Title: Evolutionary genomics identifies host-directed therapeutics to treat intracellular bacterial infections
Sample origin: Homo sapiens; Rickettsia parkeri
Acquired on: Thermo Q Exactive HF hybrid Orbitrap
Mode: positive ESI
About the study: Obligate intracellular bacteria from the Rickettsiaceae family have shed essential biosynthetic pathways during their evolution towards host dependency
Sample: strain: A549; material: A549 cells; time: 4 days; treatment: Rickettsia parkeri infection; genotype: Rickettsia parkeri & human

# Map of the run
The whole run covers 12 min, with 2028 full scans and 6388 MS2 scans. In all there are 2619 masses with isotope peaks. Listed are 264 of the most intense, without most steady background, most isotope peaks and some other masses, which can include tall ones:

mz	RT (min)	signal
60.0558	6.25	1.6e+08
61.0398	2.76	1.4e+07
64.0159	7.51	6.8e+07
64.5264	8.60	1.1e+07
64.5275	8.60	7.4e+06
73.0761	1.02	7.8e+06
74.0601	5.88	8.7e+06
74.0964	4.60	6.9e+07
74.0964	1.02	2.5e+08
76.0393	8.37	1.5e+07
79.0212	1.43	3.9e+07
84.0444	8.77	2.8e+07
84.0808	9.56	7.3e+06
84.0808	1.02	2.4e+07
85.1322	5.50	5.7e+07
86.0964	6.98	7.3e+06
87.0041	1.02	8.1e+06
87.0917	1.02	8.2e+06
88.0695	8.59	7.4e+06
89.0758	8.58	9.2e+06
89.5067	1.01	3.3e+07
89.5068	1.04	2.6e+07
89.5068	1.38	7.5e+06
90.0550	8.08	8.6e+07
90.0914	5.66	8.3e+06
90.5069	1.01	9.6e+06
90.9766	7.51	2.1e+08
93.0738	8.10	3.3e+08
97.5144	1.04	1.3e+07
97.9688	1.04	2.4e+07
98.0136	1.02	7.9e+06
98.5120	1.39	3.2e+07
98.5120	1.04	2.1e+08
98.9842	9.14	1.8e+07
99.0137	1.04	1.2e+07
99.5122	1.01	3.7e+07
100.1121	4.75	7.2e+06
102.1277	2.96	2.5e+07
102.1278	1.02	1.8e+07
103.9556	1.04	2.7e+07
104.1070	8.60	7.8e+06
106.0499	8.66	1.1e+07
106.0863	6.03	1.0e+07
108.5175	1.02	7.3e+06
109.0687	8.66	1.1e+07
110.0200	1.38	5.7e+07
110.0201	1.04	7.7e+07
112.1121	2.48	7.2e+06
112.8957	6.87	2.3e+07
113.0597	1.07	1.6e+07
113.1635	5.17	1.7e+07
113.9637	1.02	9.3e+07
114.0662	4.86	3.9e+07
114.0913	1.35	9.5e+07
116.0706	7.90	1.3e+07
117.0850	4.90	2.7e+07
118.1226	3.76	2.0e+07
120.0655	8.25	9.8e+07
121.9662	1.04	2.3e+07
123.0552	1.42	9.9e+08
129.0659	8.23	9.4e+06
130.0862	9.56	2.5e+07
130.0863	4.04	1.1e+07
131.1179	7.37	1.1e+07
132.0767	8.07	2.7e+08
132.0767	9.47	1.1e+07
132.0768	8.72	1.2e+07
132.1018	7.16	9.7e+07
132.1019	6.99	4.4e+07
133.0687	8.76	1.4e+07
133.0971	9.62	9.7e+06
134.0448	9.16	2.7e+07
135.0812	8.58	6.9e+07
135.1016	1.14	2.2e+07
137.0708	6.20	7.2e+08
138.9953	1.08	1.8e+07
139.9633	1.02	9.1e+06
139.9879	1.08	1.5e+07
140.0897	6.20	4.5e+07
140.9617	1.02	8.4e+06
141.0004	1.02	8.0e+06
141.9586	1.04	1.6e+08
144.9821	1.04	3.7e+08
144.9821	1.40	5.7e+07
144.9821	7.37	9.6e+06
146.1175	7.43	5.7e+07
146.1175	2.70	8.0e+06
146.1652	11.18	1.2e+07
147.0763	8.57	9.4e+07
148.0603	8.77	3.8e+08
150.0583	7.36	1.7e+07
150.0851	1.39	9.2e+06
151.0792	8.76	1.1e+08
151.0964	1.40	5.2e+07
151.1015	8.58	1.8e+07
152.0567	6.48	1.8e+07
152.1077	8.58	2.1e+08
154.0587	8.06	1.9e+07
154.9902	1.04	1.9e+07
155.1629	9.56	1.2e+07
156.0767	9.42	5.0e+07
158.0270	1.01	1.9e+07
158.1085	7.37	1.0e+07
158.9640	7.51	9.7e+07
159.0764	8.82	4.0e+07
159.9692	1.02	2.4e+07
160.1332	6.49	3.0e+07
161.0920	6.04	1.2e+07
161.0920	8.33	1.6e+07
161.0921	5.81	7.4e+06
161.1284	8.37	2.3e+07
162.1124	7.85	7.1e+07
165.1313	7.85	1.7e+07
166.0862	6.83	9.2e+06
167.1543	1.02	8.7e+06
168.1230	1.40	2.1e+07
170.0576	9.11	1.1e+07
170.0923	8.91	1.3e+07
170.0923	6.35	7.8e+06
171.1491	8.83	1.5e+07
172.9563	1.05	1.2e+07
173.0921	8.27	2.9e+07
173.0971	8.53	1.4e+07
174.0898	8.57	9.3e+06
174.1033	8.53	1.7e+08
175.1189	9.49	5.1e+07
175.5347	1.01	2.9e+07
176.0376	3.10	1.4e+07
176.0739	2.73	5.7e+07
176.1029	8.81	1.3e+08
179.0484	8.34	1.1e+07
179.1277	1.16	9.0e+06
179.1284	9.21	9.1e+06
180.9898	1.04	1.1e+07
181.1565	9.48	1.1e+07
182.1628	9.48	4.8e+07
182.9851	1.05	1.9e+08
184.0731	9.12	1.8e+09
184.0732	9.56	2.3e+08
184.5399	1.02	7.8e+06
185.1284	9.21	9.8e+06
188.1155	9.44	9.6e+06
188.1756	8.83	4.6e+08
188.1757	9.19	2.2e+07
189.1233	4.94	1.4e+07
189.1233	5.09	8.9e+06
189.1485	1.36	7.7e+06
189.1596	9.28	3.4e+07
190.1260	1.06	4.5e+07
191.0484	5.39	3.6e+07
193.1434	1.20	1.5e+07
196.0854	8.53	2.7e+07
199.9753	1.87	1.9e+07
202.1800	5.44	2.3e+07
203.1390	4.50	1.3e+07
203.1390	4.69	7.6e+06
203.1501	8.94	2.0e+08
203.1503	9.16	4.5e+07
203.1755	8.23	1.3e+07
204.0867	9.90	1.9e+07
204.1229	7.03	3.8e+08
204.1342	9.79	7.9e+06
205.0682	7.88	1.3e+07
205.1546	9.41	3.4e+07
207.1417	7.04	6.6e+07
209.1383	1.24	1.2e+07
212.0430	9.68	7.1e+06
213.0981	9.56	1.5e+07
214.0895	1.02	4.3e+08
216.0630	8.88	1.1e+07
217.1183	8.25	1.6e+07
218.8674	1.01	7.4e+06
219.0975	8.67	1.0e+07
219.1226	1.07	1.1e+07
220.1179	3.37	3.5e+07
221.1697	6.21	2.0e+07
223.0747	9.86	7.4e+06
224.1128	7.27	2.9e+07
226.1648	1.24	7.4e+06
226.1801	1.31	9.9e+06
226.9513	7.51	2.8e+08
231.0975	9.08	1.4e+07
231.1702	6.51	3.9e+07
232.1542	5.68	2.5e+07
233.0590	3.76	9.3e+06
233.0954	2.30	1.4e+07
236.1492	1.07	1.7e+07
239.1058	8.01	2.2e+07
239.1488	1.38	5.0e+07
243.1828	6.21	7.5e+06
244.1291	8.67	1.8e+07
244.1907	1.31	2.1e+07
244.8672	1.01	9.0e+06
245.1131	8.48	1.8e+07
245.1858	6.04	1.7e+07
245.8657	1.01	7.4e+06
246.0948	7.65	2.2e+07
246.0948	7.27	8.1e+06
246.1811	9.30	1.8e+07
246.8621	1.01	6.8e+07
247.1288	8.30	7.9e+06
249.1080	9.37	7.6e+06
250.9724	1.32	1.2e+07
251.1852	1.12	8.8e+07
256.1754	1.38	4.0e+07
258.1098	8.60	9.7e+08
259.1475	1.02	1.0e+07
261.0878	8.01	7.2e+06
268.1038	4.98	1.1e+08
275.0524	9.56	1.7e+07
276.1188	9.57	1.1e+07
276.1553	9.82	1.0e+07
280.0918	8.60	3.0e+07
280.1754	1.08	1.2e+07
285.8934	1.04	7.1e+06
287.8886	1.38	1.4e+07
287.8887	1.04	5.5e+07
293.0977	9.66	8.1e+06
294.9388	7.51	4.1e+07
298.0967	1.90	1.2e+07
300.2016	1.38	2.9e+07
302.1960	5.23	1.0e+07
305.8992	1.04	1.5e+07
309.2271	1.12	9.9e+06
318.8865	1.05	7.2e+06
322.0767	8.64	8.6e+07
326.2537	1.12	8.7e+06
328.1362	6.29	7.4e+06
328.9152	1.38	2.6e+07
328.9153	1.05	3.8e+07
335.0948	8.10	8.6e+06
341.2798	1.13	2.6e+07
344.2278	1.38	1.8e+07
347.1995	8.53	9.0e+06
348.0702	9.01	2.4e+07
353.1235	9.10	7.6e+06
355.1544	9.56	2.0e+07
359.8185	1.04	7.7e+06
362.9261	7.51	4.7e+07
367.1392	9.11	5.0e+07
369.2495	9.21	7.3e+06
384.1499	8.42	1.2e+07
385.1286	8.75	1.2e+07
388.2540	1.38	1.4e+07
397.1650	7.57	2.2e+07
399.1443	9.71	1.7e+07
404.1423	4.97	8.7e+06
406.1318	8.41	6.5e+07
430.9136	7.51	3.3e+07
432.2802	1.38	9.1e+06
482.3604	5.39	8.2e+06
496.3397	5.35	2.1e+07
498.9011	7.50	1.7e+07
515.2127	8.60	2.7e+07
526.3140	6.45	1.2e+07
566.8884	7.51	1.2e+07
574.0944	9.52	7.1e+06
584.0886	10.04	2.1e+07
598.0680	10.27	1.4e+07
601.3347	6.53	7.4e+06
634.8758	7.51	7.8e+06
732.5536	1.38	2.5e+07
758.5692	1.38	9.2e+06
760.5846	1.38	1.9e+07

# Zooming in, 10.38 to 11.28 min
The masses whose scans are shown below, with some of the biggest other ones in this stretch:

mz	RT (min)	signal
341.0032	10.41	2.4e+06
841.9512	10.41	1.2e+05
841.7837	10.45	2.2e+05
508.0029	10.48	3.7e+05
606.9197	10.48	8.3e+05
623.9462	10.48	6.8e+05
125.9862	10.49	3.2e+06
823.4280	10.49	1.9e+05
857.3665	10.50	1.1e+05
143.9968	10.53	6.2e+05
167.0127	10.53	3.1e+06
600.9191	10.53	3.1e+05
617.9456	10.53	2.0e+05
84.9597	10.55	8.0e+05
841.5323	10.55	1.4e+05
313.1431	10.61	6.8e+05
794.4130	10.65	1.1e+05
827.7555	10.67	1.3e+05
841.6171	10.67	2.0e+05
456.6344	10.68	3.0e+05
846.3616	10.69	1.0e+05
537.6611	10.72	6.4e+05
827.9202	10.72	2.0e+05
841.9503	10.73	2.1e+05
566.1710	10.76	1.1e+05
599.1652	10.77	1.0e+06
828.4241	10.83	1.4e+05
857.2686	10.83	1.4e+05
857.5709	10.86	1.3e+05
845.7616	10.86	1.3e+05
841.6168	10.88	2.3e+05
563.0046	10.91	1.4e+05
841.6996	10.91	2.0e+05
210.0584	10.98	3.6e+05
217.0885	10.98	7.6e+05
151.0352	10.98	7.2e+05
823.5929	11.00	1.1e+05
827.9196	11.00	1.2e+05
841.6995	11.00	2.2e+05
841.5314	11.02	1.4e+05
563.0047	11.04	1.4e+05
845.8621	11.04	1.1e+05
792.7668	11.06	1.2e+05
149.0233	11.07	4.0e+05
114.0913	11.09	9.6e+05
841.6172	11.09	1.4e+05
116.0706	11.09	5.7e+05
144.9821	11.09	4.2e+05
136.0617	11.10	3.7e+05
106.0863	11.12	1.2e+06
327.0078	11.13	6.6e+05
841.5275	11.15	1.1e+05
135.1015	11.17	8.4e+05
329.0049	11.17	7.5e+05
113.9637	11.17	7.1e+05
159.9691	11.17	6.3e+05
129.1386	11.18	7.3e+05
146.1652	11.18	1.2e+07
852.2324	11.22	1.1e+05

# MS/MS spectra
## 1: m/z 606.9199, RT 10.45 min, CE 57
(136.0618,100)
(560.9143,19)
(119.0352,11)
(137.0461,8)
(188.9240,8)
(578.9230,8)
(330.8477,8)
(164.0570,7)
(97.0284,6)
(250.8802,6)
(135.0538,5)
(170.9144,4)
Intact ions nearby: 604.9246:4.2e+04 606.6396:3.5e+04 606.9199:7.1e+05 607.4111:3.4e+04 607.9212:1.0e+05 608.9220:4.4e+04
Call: Neutral losses: CH2O2 to 560.9143. By mass alone: 164.0570 C6H6N5O+, 137.0461 C5H5N4O+, 136.0618 C5H6N5+, 119.0352 C5H3N4+, 97.0284 C5H5O2+. No confident formula. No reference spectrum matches.

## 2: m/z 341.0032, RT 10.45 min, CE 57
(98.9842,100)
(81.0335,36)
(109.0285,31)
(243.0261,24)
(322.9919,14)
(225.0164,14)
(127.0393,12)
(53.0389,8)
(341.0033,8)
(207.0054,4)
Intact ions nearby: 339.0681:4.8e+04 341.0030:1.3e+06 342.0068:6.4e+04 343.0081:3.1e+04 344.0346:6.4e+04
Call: Ion formula C6H15O12P2+; adduct and structure open. Class: Organooxygen compounds.
Peak assignments: 341.0033 = C6H15O12P2+ (precursor); 322.9919 = C6H13O11P2+ (H2O lost); 243.0261 = C6H12O8P+ (H3PO4 lost); 127.0393 = C6H7O3+; 109.0285 = C6H5O2+; 98.9842 = H4O4P+; 81.0335 = C5H5O+; 53.0389 = C4H5+

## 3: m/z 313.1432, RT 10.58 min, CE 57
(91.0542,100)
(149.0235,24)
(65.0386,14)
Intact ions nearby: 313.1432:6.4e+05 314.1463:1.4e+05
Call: Ion formula C19H21O4+; adduct and structure open. Class: Benzene and substituted derivatives.
Peak assignments: 149.0235 = C8H5O3+; 91.0542 = C7H7+; 65.0386 = C5H5+

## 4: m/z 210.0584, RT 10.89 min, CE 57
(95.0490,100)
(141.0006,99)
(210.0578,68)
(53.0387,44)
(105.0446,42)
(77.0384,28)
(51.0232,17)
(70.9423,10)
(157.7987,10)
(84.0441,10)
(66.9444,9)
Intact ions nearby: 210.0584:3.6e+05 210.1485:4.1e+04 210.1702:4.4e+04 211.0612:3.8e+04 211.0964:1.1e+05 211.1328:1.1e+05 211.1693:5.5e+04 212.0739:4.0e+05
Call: Ion formula C10H12NO2S+; adduct and structure open. Class: Benzene and substituted derivatives.
Peak assignments: 210.0578 = C10H12NO2S+ (precursor); 141.0006 = C6H5O2S+ (C4H7N lost); 95.0490 = C6H7O+; 84.0441 = C4H6NO+; 77.0384 = C6H5+; 53.0387 = C4H5+; 51.0232 = C4H3+

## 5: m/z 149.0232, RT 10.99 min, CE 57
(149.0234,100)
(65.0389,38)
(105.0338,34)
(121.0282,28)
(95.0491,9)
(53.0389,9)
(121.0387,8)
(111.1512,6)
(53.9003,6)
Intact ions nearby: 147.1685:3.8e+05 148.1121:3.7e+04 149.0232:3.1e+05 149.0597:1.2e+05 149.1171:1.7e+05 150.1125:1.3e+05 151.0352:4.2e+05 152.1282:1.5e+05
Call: Ion formula C8H5O3+; adduct and structure open. Possibly formed in the source.
Peak assignments: 149.0234 = C8H5O3+ (precursor); 121.0282 = C7H5O2+ (CO lost); 105.0338 = C7H5O+ (CO2 lost); 65.0389 = C5H5+ (C3O3 lost)

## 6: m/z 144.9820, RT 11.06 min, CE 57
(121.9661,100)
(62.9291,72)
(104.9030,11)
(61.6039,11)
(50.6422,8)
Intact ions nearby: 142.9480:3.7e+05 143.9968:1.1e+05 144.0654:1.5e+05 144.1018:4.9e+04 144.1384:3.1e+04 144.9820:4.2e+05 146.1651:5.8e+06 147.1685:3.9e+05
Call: Likely inorganic or metal-containing ion. This scan alone may not settle the call.

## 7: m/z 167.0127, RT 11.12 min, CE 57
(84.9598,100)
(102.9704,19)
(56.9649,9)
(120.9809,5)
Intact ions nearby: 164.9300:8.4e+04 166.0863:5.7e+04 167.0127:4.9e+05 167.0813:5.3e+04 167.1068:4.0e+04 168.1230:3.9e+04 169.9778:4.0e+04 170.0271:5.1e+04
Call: Probably not a sample metabolite as such: calcium adduct ion, CaC5H7N2O2+.

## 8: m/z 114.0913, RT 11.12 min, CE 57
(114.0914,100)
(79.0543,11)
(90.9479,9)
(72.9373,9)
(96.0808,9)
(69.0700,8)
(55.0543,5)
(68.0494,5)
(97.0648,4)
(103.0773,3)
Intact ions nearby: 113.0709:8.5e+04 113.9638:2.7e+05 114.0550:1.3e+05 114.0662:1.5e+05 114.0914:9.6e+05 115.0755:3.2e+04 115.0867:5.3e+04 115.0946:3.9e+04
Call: [M+H]+ of C6H11NO; best candidate, uncertain: Caprolactam, OC1=NCCCCC1.
Structure candidates, most likely first: Caprolactam, OC1=NCCCCC1 as [M+H]+ 0.65; Aminocaproic acid, NCCCCCC(=O)O as [M+H-H2O]+ 0.04; something else 0.31
Peak assignments: 114.0914 = C6H12NO+ (precursor); 97.0648 = C6H9O+ (NH3 lost); 96.0808 = C6H10N+ (H2O lost); 79.0543 = C6H7+ (H2O + NH3 lost); 69.0700 = C5H9+ (CH3NO lost); 68.0494 = C4H6N+ (C2H6O lost); 55.0543 = C4H7+ (C2H5NO lost)

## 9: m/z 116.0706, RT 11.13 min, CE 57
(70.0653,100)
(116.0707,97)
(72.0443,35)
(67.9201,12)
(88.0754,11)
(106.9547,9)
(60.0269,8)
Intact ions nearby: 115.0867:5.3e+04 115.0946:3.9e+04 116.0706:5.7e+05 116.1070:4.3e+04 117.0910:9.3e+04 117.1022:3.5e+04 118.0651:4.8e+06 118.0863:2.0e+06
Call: Likely formula C5H9NO2 ([M+H]+, ion C5H10NO2+).
Peak assignments: 116.0707 = C5H10NO2+ (precursor); 88.0754 = C4H10NO+ (CO lost); 72.0443 = C3H6NO+ (C2H4O lost); 70.0653 = C4H8N+ (CH2O2 lost)

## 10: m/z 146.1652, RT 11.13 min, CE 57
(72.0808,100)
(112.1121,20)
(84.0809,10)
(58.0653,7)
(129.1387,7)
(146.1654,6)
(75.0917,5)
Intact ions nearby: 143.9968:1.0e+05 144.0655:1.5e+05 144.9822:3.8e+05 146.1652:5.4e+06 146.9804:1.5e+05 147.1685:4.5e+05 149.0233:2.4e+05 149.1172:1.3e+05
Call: spermidine, C7H19N3, [M+H]+, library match (level 2). SMILES NCCCCNCCCN. (Organic nitrogen compounds / Organonitrogen compounds).
Peak assignments: 146.1654 = C7H20N3+ (precursor); 129.1387 = C7H17N2+ (NH3 lost); 75.0917 = C3H11N2+ (C4H9N lost); 72.0808 = C4H10N+ (*CCCCN); 58.0653 = C3H8N+ (C4H12N2 lost)

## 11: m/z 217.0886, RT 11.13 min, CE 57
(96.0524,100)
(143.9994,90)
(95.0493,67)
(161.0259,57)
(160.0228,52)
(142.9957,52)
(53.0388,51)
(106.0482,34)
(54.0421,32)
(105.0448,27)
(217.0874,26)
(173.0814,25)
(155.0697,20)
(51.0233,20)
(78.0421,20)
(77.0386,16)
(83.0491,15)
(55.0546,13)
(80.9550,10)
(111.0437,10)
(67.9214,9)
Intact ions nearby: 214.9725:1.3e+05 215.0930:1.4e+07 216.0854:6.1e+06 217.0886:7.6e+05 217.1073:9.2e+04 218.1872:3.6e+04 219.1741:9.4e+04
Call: Probably not a sample metabolite as such: magnesium adduct ion, MgC4H16N3O4Na+.

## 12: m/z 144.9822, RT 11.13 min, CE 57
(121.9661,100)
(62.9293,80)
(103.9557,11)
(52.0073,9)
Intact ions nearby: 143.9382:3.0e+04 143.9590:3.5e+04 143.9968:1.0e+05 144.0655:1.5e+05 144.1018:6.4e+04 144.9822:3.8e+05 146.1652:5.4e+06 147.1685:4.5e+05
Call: Likely inorganic or metal-containing ion.

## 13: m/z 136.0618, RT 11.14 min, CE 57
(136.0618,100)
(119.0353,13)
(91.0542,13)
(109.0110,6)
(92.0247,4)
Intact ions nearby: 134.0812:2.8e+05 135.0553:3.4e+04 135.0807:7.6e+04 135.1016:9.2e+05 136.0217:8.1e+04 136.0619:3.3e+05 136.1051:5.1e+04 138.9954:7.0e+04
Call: Ion formula C5H6N5+; adduct and structure open. Possibly formed in the source.

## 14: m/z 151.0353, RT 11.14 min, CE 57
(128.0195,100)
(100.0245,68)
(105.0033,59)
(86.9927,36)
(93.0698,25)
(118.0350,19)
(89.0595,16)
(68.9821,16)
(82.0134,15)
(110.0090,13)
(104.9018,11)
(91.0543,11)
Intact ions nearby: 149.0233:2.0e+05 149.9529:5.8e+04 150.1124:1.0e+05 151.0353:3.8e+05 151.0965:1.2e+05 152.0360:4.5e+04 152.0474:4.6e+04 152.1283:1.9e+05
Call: Probably not a sample metabolite as such: magnesium adduct ion, MgC5H7N2O2+.

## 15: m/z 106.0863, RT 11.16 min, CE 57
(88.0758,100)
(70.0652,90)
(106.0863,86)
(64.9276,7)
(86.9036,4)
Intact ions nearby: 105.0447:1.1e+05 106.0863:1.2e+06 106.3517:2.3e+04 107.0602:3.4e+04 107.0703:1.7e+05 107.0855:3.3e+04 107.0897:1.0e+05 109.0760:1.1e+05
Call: [M+H]+ of C4H11NO2; probably Diethanolamine, OCCNCCO or a near isomer. Class: Organonitrogen compounds.
Structure candidates for C4H11NO2 [M+H]+, most likely first: Diethanolamine, OCCNCCO 0.42; something else 0.58
Peak assignments: 106.0863 = C4H12NO2+ (precursor); 88.0758 = C4H10NO+ (H2O lost); 70.0652 = C4H8N+ (2 H2O lost)

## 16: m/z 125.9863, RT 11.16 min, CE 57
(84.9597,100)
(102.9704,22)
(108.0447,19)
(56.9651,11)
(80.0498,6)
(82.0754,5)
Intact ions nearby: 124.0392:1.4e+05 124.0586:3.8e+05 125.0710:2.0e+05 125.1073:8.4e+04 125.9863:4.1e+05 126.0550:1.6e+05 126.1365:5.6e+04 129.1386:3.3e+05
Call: Probably not a sample metabolite as such: calcium adduct ion, CaC3H4NO2+.

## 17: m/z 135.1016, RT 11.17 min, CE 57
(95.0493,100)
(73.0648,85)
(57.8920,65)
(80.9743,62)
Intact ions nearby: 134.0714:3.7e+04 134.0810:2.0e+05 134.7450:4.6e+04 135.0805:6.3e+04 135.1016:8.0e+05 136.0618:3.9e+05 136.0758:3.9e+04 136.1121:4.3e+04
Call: Likely formula C6H14O3 ([M+H]+, ion C6H15O3+).

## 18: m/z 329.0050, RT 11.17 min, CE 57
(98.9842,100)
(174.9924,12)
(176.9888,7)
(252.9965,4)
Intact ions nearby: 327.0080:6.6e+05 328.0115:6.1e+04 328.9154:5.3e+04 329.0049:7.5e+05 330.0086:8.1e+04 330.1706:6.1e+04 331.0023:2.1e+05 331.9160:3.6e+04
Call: Best ion formula, uncertain: C9H19Cl3O4P+. What was isolated is the M+2 isotope of that ion.

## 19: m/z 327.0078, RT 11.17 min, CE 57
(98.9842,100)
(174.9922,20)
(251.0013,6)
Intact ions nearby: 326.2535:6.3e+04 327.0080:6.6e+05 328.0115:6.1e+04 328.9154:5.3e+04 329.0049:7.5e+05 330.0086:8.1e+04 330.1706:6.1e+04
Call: Best ion formula, uncertain: C9H19Cl3O4P+.
Structure candidates for C9H18Cl3O4P [M+H]+, most likely first: Tris(2-chloropropyl) phosphate, CC(Cl)COP(=O)(OCC(C)Cl)OCC(C)Cl 0.39; Tris(1-chloro-2-propyl)phosphate, CC(CCl)OP(=O)(OC(C)CCl)OC(C)CCl 0.17; bis(1-chloropropan-2-yl) 2-chloropropyl phosphate, CC(Cl)COP(=O)(OC(C)CCl)OC(C)CCl 0.06; 1-chloropropan-2-yl bis(2-chloropropyl) phosphate, CC(Cl)COP(=O)(OCC(C)Cl)OC(C)CCl 0.04; Tris(3-chloropropyl) phosphate, O=P(OCCCCl)(OCCCCl)OCCCCl 0.04; something else 0.30

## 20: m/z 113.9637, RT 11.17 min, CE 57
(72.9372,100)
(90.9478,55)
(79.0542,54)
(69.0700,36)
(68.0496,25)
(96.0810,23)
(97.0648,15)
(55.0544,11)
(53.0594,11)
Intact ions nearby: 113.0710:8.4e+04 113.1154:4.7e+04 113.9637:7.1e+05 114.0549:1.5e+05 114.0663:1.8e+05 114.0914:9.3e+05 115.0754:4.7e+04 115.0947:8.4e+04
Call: Probably not a sample metabolite as such: iron adduct ion, FeC2H4NO+. The spectrum may be mixed.

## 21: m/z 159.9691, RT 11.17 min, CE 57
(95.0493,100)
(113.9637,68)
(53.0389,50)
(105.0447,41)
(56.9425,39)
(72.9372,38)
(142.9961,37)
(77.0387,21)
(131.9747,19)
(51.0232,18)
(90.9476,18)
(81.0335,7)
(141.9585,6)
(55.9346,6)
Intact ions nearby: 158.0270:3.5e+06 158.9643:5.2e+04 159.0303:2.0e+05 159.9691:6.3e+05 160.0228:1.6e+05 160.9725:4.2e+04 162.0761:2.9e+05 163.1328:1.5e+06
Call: Probably not a sample metabolite as such: iron adduct ion, FeC3H6NO3+.

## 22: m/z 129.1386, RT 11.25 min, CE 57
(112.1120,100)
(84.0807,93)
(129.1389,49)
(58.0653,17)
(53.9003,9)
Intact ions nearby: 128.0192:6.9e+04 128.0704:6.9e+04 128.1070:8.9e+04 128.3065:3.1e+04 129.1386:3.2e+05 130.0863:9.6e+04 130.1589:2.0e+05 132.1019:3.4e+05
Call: Comes out with scan 10, and the two masses fit one molecule, C7H19N3, as [M+H]+ there and [M+H-NH3]+ here. That would make the ion C7H17N2+.
Structure candidates for C7H16N2 [M+H]+, most likely first: 3-pyrrolidin-1-ylpropan-1-amine, NCCCN1CCCC1 0.23; something else 0.77
Peak assignments: 129.1389 = C7H17N2+ (precursor); 112.1120 = C7H14N+ (NH3 lost); 84.0807 = C5H10N+ (C2H7N lost); 58.0653 = C3H8N+ (C4H9N lost)

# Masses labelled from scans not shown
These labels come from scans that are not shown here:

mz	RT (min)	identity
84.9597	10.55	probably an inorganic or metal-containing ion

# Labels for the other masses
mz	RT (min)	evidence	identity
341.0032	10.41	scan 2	C6H15O12P2+
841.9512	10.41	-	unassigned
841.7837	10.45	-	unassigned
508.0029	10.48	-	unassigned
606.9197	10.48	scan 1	unassigned
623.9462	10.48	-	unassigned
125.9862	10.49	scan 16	probably a calcium adduct ion
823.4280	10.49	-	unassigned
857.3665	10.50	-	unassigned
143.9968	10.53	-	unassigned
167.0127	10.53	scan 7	probably a calcium adduct ion
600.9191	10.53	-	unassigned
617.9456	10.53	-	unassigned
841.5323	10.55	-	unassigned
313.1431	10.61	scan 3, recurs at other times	C19H21O4+ (perhaps background, or a peak's tail)
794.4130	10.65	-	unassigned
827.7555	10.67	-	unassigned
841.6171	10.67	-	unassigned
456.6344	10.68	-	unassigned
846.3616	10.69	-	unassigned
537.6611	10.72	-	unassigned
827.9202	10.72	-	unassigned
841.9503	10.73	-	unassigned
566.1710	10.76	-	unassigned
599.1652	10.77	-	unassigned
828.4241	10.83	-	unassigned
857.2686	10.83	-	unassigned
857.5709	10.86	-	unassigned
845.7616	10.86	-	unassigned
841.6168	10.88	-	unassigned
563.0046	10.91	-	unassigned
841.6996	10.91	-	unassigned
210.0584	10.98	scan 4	C10H12NO2S+
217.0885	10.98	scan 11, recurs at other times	probably a magnesium adduct ion (perhaps background, or a peak's tail)
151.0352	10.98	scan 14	probably a magnesium adduct ion
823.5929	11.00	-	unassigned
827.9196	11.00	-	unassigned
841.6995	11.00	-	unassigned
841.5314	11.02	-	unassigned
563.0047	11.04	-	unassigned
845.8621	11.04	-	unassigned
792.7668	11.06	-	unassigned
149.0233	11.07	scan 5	C8H5O3+
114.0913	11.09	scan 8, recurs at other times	tentatively Caprolactam, C6H11NO [M+H]+, usually a lab contaminant (perhaps background, or a peak's tail)
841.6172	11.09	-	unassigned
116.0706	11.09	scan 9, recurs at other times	probably C5H9NO2 [M+H]+ (perhaps background, or a peak's tail)
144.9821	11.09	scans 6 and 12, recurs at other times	probably an inorganic or metal-containing ion (perhaps background, or a peak's tail)
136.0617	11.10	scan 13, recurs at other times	probably C5H6N5+ (perhaps background, or a peak's tail)
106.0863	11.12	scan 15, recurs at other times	likely Diethanolamine or an isomer, C4H11NO2 [M+H]+, usually a lab contaminant (perhaps background, or a peak's tail)
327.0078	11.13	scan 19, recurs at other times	tentatively C9H19Cl3O4P+ (perhaps background, or a peak's tail)
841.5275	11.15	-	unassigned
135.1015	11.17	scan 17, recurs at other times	probably C6H14O3 [M+H]+ (perhaps background, or a peak's tail)
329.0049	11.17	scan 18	perhaps an isotope peak of C9H19Cl3O4P+
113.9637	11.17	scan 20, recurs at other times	probably an iron adduct ion (perhaps background, or a peak's tail)
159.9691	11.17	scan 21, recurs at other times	probably an iron adduct ion (perhaps background, or a peak's tail)
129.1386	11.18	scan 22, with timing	probably [M+H-NH3]+ of the molecule that gives 146.1652 (putatively spermidine)
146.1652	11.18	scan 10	putatively spermidine, C7H19N3 [M+H]+
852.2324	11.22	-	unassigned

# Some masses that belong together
- At 11.18 min, 2 masses probably come from one molecule, putatively spermidine (C7H19N3): 146.1652 [M+H]+ and 129.1386 [M+H-NH3]+.